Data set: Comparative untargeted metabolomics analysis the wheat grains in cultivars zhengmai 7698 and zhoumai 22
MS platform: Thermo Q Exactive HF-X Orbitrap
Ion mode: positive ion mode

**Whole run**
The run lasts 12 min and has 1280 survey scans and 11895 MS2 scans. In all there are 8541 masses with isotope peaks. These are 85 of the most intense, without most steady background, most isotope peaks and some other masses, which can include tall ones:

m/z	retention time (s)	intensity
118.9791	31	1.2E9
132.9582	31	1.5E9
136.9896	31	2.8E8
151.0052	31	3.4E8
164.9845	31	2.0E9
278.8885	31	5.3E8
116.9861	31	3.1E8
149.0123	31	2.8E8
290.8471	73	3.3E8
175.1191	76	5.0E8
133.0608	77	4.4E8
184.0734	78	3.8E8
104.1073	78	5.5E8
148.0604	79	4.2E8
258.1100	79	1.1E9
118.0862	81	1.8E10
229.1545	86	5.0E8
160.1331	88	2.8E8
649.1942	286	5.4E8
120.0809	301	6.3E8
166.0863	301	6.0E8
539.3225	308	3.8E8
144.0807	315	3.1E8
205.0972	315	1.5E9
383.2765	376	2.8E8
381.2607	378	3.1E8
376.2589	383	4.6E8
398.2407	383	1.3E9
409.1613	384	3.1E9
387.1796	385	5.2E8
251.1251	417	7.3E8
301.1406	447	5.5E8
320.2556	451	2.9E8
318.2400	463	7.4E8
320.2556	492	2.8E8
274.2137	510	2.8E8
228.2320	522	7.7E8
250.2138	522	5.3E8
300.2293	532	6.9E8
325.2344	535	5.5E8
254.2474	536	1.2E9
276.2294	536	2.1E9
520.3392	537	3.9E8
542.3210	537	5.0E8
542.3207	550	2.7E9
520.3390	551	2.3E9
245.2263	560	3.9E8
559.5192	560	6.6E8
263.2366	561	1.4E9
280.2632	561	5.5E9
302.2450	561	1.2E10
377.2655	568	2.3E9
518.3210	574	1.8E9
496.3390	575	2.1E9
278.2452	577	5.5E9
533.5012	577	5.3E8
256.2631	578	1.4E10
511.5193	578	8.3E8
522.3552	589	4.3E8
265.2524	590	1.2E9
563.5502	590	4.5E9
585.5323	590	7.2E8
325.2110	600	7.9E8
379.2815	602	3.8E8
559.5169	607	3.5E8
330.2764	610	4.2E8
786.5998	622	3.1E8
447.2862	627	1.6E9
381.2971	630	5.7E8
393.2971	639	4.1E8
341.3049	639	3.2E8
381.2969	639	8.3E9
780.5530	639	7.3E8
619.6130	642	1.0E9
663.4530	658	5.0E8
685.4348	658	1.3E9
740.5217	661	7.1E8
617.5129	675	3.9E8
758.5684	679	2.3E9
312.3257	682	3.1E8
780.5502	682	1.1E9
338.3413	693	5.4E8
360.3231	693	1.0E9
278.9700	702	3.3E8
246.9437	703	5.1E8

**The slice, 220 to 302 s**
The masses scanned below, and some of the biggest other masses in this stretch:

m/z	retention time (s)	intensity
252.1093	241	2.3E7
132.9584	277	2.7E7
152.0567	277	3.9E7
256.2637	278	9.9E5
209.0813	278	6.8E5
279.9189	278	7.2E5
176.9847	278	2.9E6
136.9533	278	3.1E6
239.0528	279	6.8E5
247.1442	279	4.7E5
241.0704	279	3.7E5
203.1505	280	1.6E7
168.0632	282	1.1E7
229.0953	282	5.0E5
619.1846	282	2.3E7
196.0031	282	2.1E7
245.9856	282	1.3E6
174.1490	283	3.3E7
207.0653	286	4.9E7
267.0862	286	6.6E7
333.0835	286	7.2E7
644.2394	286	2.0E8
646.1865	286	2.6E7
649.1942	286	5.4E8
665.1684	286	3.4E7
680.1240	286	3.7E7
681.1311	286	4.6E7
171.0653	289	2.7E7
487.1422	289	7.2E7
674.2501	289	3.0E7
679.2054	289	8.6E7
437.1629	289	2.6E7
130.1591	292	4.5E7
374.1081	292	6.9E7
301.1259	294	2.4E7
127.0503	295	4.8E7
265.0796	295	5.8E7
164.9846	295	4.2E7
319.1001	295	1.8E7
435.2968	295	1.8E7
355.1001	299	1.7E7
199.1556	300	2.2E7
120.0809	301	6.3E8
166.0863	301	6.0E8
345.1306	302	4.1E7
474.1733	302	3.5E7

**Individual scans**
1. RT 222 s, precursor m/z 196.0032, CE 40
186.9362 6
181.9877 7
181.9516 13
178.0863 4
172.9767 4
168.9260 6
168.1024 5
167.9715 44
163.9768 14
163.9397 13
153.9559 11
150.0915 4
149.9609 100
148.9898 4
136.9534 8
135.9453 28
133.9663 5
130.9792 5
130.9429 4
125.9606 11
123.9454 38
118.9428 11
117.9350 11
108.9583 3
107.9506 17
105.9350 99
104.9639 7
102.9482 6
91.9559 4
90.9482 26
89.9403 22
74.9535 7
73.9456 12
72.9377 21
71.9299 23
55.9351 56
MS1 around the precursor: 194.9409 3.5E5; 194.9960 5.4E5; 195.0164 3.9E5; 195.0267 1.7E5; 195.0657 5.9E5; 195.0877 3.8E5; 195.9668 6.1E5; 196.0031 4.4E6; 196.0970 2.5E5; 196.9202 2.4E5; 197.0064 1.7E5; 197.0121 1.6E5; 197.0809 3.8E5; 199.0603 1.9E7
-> Likely inorganic or metal-containing ion.

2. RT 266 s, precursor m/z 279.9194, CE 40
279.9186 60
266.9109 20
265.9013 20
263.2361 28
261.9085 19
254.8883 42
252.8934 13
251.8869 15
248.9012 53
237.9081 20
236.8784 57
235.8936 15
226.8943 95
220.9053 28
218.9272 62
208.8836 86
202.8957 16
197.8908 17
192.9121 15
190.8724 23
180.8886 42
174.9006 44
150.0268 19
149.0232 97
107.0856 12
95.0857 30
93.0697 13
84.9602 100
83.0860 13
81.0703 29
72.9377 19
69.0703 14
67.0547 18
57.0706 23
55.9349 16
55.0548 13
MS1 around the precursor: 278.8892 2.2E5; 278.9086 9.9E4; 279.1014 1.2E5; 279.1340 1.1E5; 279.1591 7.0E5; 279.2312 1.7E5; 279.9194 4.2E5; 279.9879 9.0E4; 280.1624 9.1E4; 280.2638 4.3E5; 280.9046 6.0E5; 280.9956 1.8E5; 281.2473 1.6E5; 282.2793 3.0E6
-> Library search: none. Formula: undetermined. Small ions: 69.0703 C5H9+, 67.0547 C5H7+, 57.0706 C4H9+, 55.0548 C4H7+. The spectrum may be mixed.

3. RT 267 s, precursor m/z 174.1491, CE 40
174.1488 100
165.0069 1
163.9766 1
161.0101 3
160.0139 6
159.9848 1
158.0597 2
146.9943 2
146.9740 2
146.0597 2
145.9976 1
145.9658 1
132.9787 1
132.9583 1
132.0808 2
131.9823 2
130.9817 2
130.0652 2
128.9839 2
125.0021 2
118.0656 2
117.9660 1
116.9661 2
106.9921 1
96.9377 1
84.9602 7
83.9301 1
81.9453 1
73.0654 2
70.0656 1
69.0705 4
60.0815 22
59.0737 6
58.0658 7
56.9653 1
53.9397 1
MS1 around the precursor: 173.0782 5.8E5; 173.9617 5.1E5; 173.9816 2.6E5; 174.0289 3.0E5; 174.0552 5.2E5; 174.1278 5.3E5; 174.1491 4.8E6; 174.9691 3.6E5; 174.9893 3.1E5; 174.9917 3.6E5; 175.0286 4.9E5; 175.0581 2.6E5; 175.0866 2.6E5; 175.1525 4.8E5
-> C9H20NO2+; most likely C9H19NO2 as [M+H]+. No structure assigned.

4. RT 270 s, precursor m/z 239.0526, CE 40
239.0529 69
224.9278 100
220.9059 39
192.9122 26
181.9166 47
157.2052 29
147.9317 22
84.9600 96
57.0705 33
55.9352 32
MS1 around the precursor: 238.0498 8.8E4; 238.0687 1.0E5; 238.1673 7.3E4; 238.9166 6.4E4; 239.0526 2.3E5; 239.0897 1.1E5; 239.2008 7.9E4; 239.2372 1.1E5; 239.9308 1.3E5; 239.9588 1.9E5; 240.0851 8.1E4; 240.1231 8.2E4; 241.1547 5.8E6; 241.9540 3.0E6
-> Likely inorganic or metal-containing ion. The spectrum may be mixed.

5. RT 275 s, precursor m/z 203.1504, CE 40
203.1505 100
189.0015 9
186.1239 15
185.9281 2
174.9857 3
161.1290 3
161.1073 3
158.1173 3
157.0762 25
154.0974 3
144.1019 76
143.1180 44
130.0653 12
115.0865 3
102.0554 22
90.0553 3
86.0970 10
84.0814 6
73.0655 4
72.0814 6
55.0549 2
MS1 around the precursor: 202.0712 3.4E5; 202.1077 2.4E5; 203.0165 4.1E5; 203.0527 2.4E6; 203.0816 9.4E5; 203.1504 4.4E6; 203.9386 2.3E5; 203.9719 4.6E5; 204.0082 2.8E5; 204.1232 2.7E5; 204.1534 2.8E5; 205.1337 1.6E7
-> C8H19N4O2+; most likely C8H18N4O2 as [M+H]+. No structure assigned. Class: Carboxylic acids and derivatives. The spectrum may be mixed.
Candidates for C8H18N4O2 [M+H]+, with the chance of each:
COCC(=O)NCCCCNC(=N)N (in silico) (0.16)
CC(O)C(=O)NCCCCNC(=N)N (in silico) (0.04)
none of these (0.80)

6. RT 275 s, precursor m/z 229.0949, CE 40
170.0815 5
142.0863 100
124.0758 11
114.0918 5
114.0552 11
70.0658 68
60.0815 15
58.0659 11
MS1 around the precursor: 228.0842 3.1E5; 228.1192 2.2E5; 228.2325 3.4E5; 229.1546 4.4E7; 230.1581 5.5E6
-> Best ion formula, uncertain: C11H14N2NaO2+. Another ion of the same compound would help confirm this. The spectrum may be mixed.

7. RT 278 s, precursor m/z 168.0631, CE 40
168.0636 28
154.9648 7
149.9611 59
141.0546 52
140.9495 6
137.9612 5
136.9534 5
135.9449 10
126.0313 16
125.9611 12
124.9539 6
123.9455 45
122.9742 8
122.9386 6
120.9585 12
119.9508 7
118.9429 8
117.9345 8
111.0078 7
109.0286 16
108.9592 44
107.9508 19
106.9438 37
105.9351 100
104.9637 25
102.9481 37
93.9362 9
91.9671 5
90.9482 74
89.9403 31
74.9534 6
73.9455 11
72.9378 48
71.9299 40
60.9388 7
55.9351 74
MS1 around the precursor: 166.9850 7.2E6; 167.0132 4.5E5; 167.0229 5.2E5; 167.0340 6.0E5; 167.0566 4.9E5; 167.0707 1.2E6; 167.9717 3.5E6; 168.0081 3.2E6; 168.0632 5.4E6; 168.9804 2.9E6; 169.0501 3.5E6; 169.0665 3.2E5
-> Likely inorganic or metal-containing ion. The spectrum may be mixed.

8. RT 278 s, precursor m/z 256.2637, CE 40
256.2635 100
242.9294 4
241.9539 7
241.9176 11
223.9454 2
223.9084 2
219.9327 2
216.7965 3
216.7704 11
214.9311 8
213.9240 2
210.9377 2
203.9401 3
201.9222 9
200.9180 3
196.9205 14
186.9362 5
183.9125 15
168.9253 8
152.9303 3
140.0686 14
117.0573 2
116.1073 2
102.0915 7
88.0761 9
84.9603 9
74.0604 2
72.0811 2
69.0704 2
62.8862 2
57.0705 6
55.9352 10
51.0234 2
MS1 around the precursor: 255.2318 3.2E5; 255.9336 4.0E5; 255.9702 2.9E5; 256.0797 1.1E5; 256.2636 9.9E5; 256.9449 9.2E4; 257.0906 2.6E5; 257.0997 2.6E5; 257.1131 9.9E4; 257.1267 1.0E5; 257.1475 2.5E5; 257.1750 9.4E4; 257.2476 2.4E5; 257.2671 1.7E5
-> C16H34NO+; most likely C16H33NO as [M+H]+. No structure assigned.

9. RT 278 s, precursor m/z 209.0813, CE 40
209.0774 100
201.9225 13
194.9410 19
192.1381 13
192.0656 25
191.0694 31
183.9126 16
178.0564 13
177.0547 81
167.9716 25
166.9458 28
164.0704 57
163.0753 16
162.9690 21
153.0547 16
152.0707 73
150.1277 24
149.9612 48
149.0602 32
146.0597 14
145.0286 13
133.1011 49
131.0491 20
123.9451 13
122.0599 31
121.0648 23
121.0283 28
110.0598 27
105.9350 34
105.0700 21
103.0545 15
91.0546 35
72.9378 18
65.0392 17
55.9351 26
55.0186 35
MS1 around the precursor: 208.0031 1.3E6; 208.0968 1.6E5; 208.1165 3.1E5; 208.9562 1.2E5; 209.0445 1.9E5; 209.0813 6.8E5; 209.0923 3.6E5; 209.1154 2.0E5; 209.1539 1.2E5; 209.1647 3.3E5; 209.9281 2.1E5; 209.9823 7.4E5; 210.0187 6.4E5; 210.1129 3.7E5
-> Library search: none. Formula: undetermined. Neutral losses: CH4O to 177.0547, C2H4O2 to 149.0602. Small ions: 133.1011 C10H13+, 105.0700 C8H9+, 91.0546 C7H7+, 65.0392 C5H5+, 55.0186 C3H3O+. Often a marker: 91.0546 (benzyl or tropylium); isomers are possible. The spectrum may be mixed.

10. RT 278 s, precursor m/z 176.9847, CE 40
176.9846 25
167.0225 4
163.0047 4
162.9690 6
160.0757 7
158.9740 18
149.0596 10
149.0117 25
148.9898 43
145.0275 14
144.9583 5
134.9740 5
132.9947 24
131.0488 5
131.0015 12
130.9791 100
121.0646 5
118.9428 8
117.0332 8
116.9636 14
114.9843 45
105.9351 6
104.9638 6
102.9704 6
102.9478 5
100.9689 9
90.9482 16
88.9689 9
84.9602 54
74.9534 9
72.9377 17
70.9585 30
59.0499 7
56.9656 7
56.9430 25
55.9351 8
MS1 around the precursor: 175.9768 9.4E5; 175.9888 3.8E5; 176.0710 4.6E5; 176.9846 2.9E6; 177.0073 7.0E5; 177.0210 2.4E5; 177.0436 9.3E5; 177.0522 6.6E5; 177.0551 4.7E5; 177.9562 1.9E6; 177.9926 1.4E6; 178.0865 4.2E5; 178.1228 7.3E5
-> Likely inorganic or metal-containing ion. The spectrum may be mixed.

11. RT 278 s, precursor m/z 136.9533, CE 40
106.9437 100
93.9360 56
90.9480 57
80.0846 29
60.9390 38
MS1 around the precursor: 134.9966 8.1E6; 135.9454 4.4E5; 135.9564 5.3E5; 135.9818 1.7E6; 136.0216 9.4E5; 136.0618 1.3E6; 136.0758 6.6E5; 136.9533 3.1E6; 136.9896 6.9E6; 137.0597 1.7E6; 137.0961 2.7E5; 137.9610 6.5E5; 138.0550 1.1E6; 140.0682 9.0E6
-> Likely inorganic or metal-containing ion. The spectrum may be mixed.

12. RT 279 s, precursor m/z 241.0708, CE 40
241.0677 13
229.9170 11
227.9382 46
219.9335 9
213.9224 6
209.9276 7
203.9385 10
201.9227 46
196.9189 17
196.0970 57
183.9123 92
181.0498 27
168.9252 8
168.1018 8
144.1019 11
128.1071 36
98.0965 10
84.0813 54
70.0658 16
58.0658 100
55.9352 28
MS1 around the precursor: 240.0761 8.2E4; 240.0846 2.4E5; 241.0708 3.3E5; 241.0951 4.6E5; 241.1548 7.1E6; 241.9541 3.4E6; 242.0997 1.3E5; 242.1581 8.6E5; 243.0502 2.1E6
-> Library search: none. Formula: undetermined. Small ions: 70.0658 C4H8N+, 58.0658 C3H8N+. Often a marker: 70.0658 (proline immonium); isomers are possible. The spectrum may be mixed.

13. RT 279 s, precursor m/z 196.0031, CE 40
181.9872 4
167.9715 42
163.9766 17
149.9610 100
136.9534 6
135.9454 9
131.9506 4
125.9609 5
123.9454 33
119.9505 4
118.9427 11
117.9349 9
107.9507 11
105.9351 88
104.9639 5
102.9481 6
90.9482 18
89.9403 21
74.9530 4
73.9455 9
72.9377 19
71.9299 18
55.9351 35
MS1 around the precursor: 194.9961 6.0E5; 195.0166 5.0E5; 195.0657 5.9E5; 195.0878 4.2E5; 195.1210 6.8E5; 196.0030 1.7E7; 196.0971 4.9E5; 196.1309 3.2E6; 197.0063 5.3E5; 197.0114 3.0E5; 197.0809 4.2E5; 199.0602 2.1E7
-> Likely inorganic or metal-containing ion.

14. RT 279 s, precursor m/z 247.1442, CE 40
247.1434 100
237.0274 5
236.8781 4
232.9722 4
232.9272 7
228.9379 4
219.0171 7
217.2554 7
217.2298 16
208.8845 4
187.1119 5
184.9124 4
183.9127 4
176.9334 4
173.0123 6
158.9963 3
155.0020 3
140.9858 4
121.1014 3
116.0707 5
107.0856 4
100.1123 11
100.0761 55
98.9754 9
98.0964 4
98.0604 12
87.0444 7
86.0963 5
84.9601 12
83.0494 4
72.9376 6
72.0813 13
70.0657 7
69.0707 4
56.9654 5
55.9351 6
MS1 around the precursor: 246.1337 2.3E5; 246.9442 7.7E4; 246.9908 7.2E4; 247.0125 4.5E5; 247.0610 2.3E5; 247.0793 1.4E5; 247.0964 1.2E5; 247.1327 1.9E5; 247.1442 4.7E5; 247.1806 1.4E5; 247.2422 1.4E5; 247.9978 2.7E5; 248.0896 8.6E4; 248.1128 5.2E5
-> Best ion formula, uncertain: C14H19N2O2+. This scan alone may not settle the call. The spectrum may be mixed.

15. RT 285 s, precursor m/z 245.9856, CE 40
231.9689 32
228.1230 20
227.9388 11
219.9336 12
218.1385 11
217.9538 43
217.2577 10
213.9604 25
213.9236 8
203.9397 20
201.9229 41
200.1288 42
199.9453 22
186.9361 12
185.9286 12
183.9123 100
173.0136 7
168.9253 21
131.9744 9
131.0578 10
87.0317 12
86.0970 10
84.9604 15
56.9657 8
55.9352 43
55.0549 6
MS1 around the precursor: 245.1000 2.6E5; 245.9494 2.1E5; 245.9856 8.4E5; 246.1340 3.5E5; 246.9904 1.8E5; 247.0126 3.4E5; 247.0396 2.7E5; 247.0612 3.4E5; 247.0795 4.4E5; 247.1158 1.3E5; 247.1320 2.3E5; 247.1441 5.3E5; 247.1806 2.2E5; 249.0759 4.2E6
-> Likely inorganic or metal-containing ion.

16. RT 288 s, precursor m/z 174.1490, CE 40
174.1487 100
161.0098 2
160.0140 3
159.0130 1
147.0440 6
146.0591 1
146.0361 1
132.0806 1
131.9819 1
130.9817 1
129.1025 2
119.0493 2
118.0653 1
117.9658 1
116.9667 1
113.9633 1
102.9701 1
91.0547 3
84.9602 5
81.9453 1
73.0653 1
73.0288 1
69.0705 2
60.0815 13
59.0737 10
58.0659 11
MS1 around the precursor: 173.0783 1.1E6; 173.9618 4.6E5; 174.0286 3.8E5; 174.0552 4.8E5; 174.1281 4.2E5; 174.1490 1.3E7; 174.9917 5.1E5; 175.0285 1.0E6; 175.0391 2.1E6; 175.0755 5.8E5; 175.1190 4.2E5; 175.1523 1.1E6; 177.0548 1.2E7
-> Composition C9H20NO2+; not identified further. Class: Carboxylic acids and derivatives.

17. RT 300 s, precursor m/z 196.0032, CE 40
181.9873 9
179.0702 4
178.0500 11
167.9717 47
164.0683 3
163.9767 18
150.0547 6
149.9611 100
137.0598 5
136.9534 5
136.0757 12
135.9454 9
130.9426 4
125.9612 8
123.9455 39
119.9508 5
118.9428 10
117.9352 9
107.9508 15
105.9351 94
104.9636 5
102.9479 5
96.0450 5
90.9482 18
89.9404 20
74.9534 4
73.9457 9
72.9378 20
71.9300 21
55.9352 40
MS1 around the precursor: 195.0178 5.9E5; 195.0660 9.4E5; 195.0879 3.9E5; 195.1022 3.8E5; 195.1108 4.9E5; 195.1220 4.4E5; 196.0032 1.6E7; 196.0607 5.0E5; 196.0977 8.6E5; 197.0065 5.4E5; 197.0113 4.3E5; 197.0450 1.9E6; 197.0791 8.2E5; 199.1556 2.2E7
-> Likely inorganic or metal-containing ion.

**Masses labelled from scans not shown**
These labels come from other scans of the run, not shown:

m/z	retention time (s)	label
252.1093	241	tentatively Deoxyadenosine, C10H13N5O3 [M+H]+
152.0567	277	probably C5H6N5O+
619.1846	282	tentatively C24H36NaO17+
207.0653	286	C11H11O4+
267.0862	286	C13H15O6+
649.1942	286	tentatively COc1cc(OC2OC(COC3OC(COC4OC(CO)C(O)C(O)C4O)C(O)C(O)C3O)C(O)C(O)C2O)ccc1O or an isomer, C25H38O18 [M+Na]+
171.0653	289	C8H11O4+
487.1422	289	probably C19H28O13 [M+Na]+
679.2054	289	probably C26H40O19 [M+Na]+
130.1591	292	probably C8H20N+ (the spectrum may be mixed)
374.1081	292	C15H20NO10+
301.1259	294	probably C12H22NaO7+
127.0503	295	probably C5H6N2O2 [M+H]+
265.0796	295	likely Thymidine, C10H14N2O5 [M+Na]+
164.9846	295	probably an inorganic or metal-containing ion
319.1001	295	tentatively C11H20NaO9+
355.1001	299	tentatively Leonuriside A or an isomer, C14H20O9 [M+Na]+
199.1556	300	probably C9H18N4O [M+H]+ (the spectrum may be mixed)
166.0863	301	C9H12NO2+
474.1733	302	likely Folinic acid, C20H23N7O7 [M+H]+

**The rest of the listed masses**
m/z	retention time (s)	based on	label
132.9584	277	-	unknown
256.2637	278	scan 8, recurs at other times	probably C16H33NO [M+H]+ (perhaps background, or a peak's tail)
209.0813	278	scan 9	unknown
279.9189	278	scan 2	unknown
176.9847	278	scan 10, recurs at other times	probably an inorganic or metal-containing ion (perhaps background, or a peak's tail)
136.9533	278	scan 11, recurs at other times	probably an inorganic or metal-containing ion (perhaps background, or a peak's tail)
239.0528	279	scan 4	probably an inorganic or metal-containing ion
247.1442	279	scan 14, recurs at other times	tentatively C14H19N2O2+ (the spectrum may be mixed) (perhaps background, or a peak's tail)
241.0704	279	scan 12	unknown
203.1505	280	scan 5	probably C8H18N4O2 [M+H]+ (the spectrum may be mixed)
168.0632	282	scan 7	probably an inorganic or metal-containing ion
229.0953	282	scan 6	tentatively C11H14N2NaO2+ (the spectrum may be mixed)
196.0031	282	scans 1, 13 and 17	probably an inorganic or metal-containing ion
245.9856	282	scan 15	probably an inorganic or metal-containing ion
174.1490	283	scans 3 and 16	probably C9H19NO2 [M+H]+
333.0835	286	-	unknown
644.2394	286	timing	probably [M+NH4]+ of the molecule that gives 649.1942 (C25H38O18)
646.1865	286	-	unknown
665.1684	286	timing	probably [M+K]+ of the molecule that gives 649.1942 (C25H38O18)
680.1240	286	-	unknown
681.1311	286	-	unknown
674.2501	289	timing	probably [M+NH4]+ of the molecule that gives 679.2054 (C26H40O19)
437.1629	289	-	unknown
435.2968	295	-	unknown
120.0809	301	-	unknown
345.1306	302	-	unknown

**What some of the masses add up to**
- At 286 s, 3 masses probably come from one molecule, tentatively COc1cc(OC2OC(COC3OC(COC4OC(CO)C(O)C(O)C4O)C(O)C(O)C3O)C(O)C(O)C2O)ccc1O or an isomer (C25H38O18): 649.1942 [M+Na]+, 644.2394 [M+NH4]+ and 665.1684 [M+K]+.
- At 289 s, 2 masses probably come from one molecule, C26H40O19: 679.2054 [M+Na]+ and 674.2501 [M+NH4]+.